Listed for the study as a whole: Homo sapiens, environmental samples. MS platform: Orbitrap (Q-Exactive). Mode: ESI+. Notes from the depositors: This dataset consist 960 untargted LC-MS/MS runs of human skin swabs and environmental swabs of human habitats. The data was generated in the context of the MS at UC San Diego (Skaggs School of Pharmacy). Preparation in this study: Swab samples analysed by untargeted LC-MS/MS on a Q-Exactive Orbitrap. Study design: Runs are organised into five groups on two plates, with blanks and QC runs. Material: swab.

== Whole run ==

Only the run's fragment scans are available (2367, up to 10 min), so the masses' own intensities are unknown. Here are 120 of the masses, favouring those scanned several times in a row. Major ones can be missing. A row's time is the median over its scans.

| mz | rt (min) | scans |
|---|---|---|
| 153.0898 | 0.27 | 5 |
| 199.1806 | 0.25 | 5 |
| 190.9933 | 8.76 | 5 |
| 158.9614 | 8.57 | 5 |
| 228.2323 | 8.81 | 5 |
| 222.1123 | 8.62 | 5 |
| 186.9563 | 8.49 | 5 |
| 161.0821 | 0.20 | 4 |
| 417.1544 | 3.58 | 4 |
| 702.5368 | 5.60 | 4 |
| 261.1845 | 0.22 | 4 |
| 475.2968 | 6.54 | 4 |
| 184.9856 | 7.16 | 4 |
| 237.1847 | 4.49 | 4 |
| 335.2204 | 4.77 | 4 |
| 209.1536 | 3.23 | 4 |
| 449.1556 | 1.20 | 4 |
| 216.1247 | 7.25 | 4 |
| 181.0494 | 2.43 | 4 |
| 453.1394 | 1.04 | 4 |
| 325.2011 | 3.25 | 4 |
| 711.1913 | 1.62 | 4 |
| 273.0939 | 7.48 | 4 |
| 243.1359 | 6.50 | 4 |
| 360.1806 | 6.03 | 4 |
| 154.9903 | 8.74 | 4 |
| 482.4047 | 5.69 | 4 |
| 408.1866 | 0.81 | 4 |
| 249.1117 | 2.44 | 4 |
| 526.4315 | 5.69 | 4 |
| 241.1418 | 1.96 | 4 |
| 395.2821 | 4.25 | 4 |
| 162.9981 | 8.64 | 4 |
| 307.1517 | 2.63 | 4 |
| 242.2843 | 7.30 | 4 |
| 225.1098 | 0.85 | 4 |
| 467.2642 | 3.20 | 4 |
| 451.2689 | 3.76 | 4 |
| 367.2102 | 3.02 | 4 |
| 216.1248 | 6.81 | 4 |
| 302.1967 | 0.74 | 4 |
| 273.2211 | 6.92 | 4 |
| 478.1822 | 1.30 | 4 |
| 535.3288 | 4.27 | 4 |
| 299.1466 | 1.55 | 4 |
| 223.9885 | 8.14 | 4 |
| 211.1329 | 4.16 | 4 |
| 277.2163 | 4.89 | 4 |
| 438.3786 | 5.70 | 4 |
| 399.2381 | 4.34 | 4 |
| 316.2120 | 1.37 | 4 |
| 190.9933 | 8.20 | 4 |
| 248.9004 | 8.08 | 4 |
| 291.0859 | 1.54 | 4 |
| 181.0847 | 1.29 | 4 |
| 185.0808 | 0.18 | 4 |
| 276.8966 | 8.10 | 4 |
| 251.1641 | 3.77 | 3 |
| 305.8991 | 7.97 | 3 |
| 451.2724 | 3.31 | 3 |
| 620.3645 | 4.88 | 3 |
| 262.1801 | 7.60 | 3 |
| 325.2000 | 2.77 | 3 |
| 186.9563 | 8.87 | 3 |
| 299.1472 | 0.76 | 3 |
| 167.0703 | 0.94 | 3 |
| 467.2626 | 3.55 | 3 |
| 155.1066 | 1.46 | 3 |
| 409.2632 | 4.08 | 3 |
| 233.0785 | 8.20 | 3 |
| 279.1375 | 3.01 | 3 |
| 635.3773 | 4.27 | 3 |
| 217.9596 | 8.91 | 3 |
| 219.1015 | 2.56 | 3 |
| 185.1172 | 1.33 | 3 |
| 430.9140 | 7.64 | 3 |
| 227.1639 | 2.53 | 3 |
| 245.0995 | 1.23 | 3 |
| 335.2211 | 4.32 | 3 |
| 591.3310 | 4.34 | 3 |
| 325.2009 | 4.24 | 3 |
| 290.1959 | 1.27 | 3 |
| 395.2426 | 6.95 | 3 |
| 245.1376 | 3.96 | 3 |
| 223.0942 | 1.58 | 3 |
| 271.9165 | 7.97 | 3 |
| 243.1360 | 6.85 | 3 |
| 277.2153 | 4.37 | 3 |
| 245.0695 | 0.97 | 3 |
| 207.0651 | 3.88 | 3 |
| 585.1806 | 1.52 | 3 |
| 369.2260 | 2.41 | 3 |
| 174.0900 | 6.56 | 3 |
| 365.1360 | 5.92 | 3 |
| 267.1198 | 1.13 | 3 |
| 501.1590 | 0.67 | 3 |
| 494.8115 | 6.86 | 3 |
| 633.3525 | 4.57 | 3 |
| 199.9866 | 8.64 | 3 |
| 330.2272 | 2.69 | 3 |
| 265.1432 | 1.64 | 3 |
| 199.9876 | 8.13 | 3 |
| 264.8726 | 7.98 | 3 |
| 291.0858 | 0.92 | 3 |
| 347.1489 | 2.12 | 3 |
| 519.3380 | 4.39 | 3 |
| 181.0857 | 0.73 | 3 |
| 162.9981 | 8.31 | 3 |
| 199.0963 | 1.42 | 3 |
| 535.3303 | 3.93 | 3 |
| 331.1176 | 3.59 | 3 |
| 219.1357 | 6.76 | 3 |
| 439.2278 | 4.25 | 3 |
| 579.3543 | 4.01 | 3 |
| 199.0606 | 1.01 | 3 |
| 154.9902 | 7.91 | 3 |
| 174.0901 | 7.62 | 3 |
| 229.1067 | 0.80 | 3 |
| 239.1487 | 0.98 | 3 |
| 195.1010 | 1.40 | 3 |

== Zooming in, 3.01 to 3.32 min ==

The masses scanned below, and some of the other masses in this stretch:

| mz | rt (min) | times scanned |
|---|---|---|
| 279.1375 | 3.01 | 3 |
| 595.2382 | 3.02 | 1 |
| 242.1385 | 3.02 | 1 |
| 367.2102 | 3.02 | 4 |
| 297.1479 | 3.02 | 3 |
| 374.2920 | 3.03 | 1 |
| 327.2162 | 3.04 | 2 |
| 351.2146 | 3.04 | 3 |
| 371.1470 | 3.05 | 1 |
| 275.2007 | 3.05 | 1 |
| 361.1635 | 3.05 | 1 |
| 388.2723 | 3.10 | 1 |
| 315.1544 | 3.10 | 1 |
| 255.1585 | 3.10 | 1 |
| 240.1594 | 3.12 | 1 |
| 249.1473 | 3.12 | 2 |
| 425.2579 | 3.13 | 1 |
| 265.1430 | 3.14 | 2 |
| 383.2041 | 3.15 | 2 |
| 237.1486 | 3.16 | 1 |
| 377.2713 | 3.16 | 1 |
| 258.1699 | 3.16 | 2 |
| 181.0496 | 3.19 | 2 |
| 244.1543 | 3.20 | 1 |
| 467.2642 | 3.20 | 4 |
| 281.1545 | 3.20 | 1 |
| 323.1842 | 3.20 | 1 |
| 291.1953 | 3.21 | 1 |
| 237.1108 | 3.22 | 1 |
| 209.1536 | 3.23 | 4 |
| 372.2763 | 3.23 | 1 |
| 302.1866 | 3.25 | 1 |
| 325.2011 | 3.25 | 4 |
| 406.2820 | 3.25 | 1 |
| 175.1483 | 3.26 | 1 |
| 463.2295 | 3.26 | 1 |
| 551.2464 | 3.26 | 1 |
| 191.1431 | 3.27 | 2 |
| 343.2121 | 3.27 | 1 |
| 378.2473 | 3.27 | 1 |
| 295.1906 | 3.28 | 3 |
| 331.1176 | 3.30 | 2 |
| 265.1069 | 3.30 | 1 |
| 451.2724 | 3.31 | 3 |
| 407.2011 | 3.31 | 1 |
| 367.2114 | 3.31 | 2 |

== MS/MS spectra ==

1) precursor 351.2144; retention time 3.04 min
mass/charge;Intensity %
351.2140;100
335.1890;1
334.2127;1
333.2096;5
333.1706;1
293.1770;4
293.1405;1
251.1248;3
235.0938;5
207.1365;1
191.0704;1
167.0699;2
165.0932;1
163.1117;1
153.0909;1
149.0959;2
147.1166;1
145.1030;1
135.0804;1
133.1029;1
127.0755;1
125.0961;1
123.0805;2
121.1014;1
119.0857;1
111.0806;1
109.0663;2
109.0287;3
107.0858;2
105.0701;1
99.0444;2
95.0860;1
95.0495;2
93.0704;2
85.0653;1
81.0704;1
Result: Ion C18H32NaO5+, likely [M+Na]+ of C18H32O5; structure open. This scan alone may not settle the call. Estimated probability 0.92.
Assigned peaks:
351.2140 precursor
251.1248 C12H20NaO4+
235.0938 C11H16NaO4+
207.1365 C11H20NaO2+
167.0699 C9H11O3+
163.1117 C11H15O+
147.1166 C11H15+
127.0755 C7H11O2+
119.0857 C9H11+
111.0806 C7H11O+
109.0287 C6H5O2+
107.0858 C8H11+
105.0701 C8H9+
99.0444 C5H7O2+
95.0860 C7H11+
95.0495 C6H7O+
93.0704 C7H9+
85.0653 C5H9O+
81.0704 C6H9+

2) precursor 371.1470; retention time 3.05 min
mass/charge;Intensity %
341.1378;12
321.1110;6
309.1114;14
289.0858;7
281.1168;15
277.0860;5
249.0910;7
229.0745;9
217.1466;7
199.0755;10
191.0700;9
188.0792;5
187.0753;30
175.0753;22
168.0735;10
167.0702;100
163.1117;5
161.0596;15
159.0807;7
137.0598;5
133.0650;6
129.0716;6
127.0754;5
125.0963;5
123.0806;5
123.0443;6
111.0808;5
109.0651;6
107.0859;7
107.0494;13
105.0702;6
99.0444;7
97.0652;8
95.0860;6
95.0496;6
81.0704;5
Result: Probably not a sample metabolite as such: calcium adduct ion, CaC13H28N2O6Na+. Estimated probability 0.51.

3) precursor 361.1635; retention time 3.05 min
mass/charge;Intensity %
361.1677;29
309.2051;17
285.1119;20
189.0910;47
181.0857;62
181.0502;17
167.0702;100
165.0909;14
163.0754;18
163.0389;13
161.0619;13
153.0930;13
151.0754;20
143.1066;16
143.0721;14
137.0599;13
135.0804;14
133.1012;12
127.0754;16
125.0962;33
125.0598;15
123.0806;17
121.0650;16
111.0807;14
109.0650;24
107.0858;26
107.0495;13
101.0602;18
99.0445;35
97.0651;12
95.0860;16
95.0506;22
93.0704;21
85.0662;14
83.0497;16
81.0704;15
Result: Tentative composition C18H26NaO6+. Another ion of the same compound would help confirm this. Estimated probability 0.78.
Assigned peaks:
189.0910 C12H13O2+
181.0857 C10H13O3+
181.0502 C9H9O4+
167.0702 C9H11O3+
165.0909 C10H13O2+
163.0754 C10H11O2+
163.0389 C9H7O3+
151.0754 C9H11O2+
143.1066 C8H15O2+
137.0599 C8H9O2+
127.0754 C7H11O2+
125.0598 C7H9O2+
121.0650 C8H9O+
111.0807 C7H11O+
109.0650 C7H9O+
107.0858 C8H11+
107.0495 C7H7O+
101.0602 C5H9O2+
99.0445 C5H7O2+
97.0651 C6H9O+
95.0860 C7H11+
93.0704 C7H9+
83.0497 C5H7O+
81.0704 C6H9+

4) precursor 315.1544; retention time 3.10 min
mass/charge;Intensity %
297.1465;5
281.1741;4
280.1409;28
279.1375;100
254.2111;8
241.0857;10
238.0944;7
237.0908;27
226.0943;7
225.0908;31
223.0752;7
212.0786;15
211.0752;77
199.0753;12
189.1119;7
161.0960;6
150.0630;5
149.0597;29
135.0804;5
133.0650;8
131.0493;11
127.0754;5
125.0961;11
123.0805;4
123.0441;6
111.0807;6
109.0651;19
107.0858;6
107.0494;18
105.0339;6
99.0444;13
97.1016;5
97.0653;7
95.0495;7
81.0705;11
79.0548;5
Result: Fragments with one fitting formula: 123.0441 C7H7O2+, 111.0807 C7H11O+, 109.0651 C7H9O+, 107.0858 C8H11+, 107.0494 C7H7O+, 99.0444 C5H7O2+, 97.1016 C7H13+, 97.0653 C6H9O+, 95.0495 C6H7O+, 81.0705 C6H9+.

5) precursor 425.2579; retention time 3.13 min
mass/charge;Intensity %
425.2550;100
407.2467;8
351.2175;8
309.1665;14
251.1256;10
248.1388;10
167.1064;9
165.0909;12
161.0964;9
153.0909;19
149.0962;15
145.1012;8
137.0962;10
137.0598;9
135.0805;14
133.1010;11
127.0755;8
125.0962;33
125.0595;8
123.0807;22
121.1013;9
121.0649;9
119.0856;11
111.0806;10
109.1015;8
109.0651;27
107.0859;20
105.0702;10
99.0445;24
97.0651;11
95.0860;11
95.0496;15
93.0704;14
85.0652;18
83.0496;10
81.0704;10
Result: Precursor loses H2O to 407.2467. Fragments with one fitting formula: 145.1012 C11H13+, 137.0962 C9H13O+, 127.0755 C7H11O2+, 121.0649 C8H9O+, 119.0856 C9H11+, 111.0806 C7H11O+, 109.1015 C8H13+, 109.0651 C7H9O+, 107.0859 C8H11+, 105.0702 C8H9+, 99.0445 C5H7O2+, 97.0651 C6H9O+, 95.0860 C7H11+, 95.0496 C6H7O+, 93.0704 C7H9+, 85.0652 C5H9O+, 83.0496 C5H7O+, 81.0704 C6H9+. Formula candidates: C21H37N4O3S+ 0.42.

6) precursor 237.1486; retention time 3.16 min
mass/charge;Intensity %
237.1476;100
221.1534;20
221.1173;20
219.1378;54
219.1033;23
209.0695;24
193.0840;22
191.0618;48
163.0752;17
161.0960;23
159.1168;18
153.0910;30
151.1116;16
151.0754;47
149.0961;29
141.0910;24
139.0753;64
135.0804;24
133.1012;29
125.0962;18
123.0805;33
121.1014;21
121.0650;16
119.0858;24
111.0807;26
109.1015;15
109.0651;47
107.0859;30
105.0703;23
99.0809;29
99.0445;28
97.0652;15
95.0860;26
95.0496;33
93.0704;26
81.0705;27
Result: Ion C14H21O3+, likely [M+H]+ of C14H20O3; structure open. Estimated probability 0.80.
Assigned peaks:
237.1476 precursor
221.1173 C13H17O3+ (CH4 lost)
219.1378 C14H19O2+ (H2O lost)
163.0752 C10H11O2+ (C4H10O lost)
161.0960 C11H13O+ (C3H8O2 lost)
159.1168 C12H15+ (C2H6O3 lost)
151.1116 C10H15O+ (C4H6O2 lost)
151.0754 C9H11O2+ (C5H10O lost)
141.0910 C8H13O2+ (C6H8O lost)
139.0753 C8H11O2+ (C6H10O lost)
121.0650 C8H9O+
119.0858 C9H11+
111.0807 C7H11O+
109.1015 C8H13+
109.0651 C7H9O+
107.0859 C8H11+
105.0703 C8H9+
99.0809 C6H11O+
99.0445 C5H7O2+
97.0652 C6H9O+
95.0860 C7H11+
95.0496 C6H7O+
93.0704 C7H9+
81.0705 C6H9+
Candidates for C14H20O3 [M+H]+, with the chance of each:
0.10 CC(=O)C=C(C)C12OOC(C=C1C)CC2(C)C
0.90 not listed

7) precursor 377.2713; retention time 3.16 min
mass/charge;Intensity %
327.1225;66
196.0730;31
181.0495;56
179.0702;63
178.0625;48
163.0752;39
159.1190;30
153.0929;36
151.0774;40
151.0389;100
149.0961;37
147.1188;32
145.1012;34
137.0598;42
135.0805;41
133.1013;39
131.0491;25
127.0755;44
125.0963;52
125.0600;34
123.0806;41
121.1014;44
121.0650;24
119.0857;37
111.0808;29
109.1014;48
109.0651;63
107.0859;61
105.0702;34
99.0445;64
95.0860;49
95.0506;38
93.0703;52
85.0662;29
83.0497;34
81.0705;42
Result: Fragments with one fitting formula: 145.1012 C11H13+, 127.0755 C7H11O2+, 125.0600 C7H9O2+, 121.0650 C8H9O+, 119.0857 C9H11+, 111.0808 C7H11O+, 109.1014 C8H13+, 109.0651 C7H9O+, 107.0859 C8H11+, 105.0702 C8H9+, 99.0445 C5H7O2+, 95.0860 C7H11+, 93.0703 C7H9+, 83.0497 C5H7O+, 81.0705 C6H9+.

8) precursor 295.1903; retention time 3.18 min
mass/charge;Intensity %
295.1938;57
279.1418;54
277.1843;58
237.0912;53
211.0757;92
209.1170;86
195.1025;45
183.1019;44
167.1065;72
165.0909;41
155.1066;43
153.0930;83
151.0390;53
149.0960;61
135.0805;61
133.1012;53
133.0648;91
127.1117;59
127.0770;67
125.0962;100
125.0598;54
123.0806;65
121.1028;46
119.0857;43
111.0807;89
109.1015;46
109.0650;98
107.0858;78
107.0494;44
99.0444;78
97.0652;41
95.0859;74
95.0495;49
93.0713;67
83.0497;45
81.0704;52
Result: Ion C17H27O4+, likely [M+H]+ of C17H26O4; structure open. Estimated probability 0.87.
Assigned peaks:
295.1938 precursor
209.1170 C12H17O3+ (C5H10O lost)
195.1025 C11H15O3+
183.1019 C10H15O3+
167.1065 C10H15O2+
165.0909 C10H13O2+
155.1066 C9H15O2+
151.0390 C8H7O3+
133.0648 C9H9O+
127.1117 C8H15O+
125.0598 C7H9O2+
119.0857 C9H11+
111.0807 C7H11O+
109.1015 C8H13+
109.0650 C7H9O+
107.0858 C8H11+
107.0494 C7H7O+
99.0444 C5H7O2+
97.0652 C6H9O+
95.0859 C7H11+
95.0495 C6H7O+
83.0497 C5H7O+
81.0704 C6H9+

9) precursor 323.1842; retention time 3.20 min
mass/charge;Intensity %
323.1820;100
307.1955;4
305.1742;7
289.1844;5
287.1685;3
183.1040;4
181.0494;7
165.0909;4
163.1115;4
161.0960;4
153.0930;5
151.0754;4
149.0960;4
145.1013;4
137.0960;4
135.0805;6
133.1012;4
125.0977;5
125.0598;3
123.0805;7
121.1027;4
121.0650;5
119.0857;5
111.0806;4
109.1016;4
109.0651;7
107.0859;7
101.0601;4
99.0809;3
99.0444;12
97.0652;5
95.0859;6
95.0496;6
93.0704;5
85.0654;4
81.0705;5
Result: Precursor loses H2O to 305.1742. Formula candidates: C18H27O5+ 0.87. Top candidate: [M+H]+ of C18H26O5. If C18H27O5+: fragment formulas: 305.1742 C18H25O4+, 181.0494 C9H9O4+, 165.0909 C10H13O2+, 163.1115 C11H15O+, 161.0960 C11H13O+, 151.0754 C9H11O2+, 145.1013 C11H13+, 137.0960 C9H13O+, 125.0598 C7H9O2+, 121.0650 C8H9O+, 119.0857 C9H11+, 111.0806 C7H11O+, 109.1016 C8H13+, 109.0651 C7H9O+, 107.0859 C8H11+, 101.0601 C5H9O2+, 99.0809 C6H11O+, 99.0444 C5H7O2+, 97.0652 C6H9O+, 95.0859 C7H11+, 95.0496 C6H7O+, 93.0704 C7H9+, 85.0654 C5H9O+, 81.0705 C6H9+. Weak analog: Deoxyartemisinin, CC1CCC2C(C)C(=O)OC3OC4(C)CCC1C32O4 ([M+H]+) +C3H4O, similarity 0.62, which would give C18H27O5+.

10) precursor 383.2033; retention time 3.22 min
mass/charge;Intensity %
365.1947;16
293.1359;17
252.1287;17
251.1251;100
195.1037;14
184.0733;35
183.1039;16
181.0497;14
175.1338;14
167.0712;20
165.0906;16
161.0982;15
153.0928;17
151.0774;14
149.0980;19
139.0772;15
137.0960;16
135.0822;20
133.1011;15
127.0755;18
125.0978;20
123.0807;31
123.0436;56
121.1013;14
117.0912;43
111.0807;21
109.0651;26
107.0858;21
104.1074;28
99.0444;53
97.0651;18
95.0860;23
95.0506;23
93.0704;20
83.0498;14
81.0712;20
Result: Fragments with one fitting formula: 137.0960 C9H13O+, 127.0755 C7H11O2+, 117.0912 C6H13O2+, 111.0807 C7H11O+, 109.0651 C7H9O+, 107.0858 C8H11+, 104.1074 C5H14NO+, 99.0444 C5H7O2+, 97.0651 C6H9O+, 95.0860 C7H11+, 93.0704 C7H9+, 83.0498 C5H7O+.

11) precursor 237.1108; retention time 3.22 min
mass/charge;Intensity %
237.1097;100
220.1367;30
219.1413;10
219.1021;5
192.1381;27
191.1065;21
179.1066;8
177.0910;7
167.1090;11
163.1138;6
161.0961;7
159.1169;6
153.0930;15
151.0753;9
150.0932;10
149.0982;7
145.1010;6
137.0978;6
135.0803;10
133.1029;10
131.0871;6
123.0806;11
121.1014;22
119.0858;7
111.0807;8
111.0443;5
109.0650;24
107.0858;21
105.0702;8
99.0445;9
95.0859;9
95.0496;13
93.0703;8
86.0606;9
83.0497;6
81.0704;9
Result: Precursor loses CH2O2 to 191.1065, C2H4O2 to 177.0910. Fragments with one fitting formula: 159.1169 C12H15+, 145.1010 C11H13+, 119.0858 C9H11+, 111.0807 C7H11O+, 111.0443 C6H7O2+, 109.0650 C7H9O+, 107.0858 C8H11+, 105.0702 C8H9+, 99.0445 C5H7O2+, 95.0859 C7H11+, 95.0496 C6H7O+, 93.0703 C7H9+, 86.0606 C4H8NO+, 83.0497 C5H7O+, 81.0704 C6H9+.

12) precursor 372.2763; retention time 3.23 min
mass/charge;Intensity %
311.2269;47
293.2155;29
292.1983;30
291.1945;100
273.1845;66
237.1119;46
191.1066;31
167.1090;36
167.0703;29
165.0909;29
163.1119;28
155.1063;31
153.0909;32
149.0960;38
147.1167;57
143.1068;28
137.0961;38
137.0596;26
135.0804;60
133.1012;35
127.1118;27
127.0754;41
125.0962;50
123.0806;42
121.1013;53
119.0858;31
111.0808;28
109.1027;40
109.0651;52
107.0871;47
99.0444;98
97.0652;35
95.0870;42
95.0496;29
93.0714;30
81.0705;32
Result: Fragments with one fitting formula: 163.1119 C11H15O+, 147.1167 C11H15+, 143.1068 C8H15O2+, 137.0961 C9H13O+, 127.1118 C8H15O+, 127.0754 C7H11O2+, 119.0858 C9H11+, 111.0808 C7H11O+, 109.0651 C7H9O+, 99.0444 C5H7O2+, 97.0652 C6H9O+, 95.0496 C6H7O+, 81.0705 C6H9+.

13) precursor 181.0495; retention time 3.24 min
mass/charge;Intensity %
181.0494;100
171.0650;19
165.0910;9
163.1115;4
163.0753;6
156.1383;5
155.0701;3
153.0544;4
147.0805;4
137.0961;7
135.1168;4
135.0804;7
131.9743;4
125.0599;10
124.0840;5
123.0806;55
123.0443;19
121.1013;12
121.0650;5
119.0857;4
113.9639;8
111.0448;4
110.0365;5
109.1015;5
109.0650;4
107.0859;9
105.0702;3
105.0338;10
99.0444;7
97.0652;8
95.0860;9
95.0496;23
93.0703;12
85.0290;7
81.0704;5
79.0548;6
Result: Composition C9H9O4+; not identified further.

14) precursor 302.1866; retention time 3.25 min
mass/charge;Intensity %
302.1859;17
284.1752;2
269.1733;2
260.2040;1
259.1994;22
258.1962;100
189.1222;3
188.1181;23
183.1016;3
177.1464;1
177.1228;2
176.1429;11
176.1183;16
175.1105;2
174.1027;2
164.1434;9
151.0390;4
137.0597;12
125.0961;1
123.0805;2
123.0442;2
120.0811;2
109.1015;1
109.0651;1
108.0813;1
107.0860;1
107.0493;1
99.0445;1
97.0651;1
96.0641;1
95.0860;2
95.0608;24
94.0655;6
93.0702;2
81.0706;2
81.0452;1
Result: Precursor loses CO2 to 258.1962. Formula candidates: C17H24N3O2+ 0.79. Top candidate: [M+H]+ of C17H23N3O2. If C17H24N3O2+: assigned ions: 258.1962 C16H24N3+, 188.1181 C11H14N3+, 176.1429 C12H18N+, 176.1183 C10H14N3+, 164.1434 C11H18N+, 137.0597 C8H9O2+, 95.0608 C5H7N2+, 94.0655 C6H8N+.

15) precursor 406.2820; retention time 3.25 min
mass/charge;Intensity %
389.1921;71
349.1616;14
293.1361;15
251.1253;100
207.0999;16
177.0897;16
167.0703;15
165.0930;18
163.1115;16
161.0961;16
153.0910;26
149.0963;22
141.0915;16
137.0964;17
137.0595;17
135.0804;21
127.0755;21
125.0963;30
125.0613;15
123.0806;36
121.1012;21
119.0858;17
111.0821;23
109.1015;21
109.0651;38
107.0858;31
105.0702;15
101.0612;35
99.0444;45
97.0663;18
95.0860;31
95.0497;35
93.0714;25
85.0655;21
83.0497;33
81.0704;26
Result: Fragments with one fitting formula: 141.0915 C8H13O2+, 137.0964 C9H13O+, 127.0755 C7H11O2+, 119.0858 C9H11+, 109.1015 C8H13+, 109.0651 C7H9O+, 107.0858 C8H11+, 105.0702 C8H9+, 99.0444 C5H7O2+, 95.0860 C7H11+, 95.0497 C6H7O+, 85.0655 C5H9O+, 83.0497 C5H7O+, 81.0704 C6H9+.

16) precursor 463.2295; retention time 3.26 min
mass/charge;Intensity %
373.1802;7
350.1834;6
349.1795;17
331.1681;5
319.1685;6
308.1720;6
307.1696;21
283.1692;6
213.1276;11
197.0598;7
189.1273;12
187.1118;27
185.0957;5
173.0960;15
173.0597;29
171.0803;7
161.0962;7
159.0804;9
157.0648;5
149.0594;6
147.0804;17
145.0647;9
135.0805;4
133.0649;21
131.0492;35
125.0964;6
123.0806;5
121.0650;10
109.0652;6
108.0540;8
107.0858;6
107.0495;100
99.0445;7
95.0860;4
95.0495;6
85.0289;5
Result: Tentatively OCC1OC(OC(CCCCc2ccc(O)cc2)CCc2ccc(O)cc2)C(O)C(O)C1O or a related isomer (C25H34O8, [M+H]+). Estimated probability 0.69.
Assigned peaks:
373.1802 C25H25O3+
349.1795 C23H25O3+
331.1681 C23H23O2+
319.1685 C22H23O2+
283.1692 C19H23O2+
213.1276 C15H17O+
197.0598 C13H9O2+
189.1273 C13H17O+
187.1118 C13H15O+
185.0957 C13H13O+
173.0960 C12H13O+
173.0597 C11H9O2+
171.0803 C12H11O+
161.0962 C11H13O+
159.0804 C11H11O+
157.0648 C11H9O+
149.0594 C9H9O2+
147.0804 C10H11O+
145.0647 C10H9O+
133.0649 C9H9O+
131.0492 C9H7O+
121.0650 C8H9O+
109.0652 C7H9O+
107.0858 C8H11+
107.0495 C7H7O+
99.0445 C5H7O2+
95.0860 C7H11+
95.0495 C6H7O+
85.0289 C4H5O2+

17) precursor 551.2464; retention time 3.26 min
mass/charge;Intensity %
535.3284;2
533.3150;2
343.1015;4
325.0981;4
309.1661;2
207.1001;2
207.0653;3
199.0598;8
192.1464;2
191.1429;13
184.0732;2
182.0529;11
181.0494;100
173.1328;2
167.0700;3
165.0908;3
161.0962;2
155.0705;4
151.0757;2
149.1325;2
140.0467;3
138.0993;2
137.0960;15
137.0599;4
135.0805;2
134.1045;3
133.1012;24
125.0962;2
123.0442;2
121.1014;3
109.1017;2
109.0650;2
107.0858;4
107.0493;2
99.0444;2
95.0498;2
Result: Ion C28H39O11+, likely [M+H]+ of C28H38O11; structure open. This scan alone may not settle the call. Estimated probability 0.83.
Assigned peaks:
343.1015 C15H19O9+
199.0598 C9H11O5+
191.1429 C13H19O+
181.0494 C9H9O4+
155.0705 C8H11O3+
137.0960 C9H13O+
137.0599 C8H9O2+
107.0858 C8H11+
Candidates for C28H38O11 [M+H]+, with the chance of each:
0.18 COc1cc(C(=O)OCC2OC(OC(C)C=CC3C(C)=CC(=O)CC3(C)C)C(O)C(O)C2O)cc(OC)c1O (in silico)
0.82 not listed

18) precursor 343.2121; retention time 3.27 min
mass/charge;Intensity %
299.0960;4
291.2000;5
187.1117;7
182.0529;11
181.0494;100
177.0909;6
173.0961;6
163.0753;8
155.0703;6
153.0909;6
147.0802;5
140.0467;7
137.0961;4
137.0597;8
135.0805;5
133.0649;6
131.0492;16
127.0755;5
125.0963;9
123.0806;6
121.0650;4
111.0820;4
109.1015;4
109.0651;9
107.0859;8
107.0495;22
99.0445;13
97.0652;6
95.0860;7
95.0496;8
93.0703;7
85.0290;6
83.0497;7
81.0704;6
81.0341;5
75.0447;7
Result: Tentative composition C18H31O6+. This scan alone may not settle the call. Estimated probability 0.74.
Assigned peaks:
187.1117 C13H15O+
181.0494 C9H9O4+
177.0909 C11H13O2+
173.0961 C12H13O+
163.0753 C10H11O2+
155.0703 C8H11O3+
147.0802 C10H11O+
137.0961 C9H13O+
137.0597 C8H9O2+
133.0649 C9H9O+
131.0492 C9H7O+
127.0755 C7H11O2+
121.0650 C8H9O+
109.1015 C8H13+
109.0651 C7H9O+
107.0859 C8H11+
107.0495 C7H7O+
99.0445 C5H7O2+
97.0652 C6H9O+
95.0860 C7H11+
95.0496 C6H7O+
93.0703 C7H9+
85.0290 C4H5O2+
83.0497 C5H7O+
81.0704 C6H9+
81.0341 C5H5O+
75.0447 C3H7O2+

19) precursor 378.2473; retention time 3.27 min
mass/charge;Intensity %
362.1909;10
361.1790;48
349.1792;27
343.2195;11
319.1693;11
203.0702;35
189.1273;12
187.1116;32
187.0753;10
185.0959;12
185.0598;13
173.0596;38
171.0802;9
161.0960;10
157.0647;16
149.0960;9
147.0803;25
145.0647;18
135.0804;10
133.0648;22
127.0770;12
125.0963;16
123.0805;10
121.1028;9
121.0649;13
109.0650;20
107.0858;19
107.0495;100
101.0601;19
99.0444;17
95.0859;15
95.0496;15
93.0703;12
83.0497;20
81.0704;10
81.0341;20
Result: Ion C18H36NO7+, likely [M+NH4]+ of C18H32O7; structure open. This scan alone may not settle the call. Estimated probability 0.80.
Assigned peaks:
203.0702 C12H11O3+
189.1273 C13H17O+
187.1116 C13H15O+
187.0753 C12H11O2+
185.0959 C13H13O+
185.0598 C12H9O2+
173.0596 C11H9O2+
171.0802 C12H11O+
161.0960 C11H13O+
157.0647 C11H9O+
147.0803 C10H11O+
145.0647 C10H9O+
133.0648 C9H9O+
121.0649 C8H9O+
109.0650 C7H9O+
107.0858 C8H11+
107.0495 C7H7O+
101.0601 C5H9O2+
99.0444 C5H7O2+
95.0859 C7H11+
95.0496 C6H7O+
93.0703 C7H9+
83.0497 C5H7O+
81.0704 C6H9+
81.0341 C5H5O+

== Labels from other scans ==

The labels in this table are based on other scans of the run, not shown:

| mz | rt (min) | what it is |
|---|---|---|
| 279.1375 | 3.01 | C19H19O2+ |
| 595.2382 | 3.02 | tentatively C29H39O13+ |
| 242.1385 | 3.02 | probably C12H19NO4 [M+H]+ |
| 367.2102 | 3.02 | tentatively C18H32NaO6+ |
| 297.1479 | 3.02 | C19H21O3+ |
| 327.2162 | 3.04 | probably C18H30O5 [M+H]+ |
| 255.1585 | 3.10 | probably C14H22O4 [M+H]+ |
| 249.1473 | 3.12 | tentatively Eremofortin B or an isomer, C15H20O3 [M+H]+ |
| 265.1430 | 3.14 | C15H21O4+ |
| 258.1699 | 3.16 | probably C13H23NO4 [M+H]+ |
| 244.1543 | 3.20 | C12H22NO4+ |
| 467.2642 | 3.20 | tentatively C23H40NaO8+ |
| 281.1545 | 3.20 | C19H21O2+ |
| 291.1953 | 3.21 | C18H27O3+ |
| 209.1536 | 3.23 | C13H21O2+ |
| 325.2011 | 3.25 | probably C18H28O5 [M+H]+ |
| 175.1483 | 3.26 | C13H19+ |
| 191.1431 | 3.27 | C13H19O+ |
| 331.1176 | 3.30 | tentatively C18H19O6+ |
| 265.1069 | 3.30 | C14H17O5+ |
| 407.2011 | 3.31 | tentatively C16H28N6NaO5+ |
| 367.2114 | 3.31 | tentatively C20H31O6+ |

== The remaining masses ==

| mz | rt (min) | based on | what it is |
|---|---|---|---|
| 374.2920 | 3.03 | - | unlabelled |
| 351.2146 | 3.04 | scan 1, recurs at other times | probably C18H32O5 [M+Na]+ (perhaps background, or a peak's tail) |
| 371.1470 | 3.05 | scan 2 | probably a calcium adduct ion |
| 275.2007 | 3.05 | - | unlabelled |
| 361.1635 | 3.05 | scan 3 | tentatively C18H26NaO6+ |
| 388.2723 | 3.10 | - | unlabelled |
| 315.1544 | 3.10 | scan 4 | unlabelled |
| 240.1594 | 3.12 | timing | probably [M+H-H2O]+ of the molecule that gives 258.1699 (C13H23NO4) |
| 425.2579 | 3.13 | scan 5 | unlabelled |
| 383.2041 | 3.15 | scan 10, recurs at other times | unlabelled (perhaps background, or a peak's tail) |
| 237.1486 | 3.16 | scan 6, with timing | probably [M+H-H2O]+ of the molecule that gives 255.1585 (C14H22O4) |
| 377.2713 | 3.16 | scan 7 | unlabelled |
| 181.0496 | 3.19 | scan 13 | probably C9H9O4+ |
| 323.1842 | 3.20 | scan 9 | unlabelled |
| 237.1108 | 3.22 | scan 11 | unlabelled |
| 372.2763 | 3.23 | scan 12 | unlabelled |
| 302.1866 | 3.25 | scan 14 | unlabelled |
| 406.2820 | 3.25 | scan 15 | unlabelled |
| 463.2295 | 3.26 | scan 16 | tentatively OCC1OC(OC(CCCCc2ccc(O)cc2)CCc2ccc(O)cc2)C(O)C(O)C1O or an isomer, C25H34O8 [M+H]+ |
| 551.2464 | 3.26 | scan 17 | probably C28H38O11 [M+H]+ |
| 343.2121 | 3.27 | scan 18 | tentatively C18H31O6+ |
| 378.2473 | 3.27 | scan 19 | probably C18H32O7 [M+NH4]+ |
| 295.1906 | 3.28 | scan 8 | probably C17H26O4 [M+H]+ |
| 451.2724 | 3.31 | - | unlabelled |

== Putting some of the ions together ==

- At 3.10 min, 2 masses probably come from one molecule, C14H22O4: 255.1585 [M+H]+ and 237.1486 [M+H-H2O]+.
- At 3.16 min, 2 masses probably come from one molecule, C13H23NO4: 258.1699 [M+H]+ and 240.1594 [M+H-H2O]+.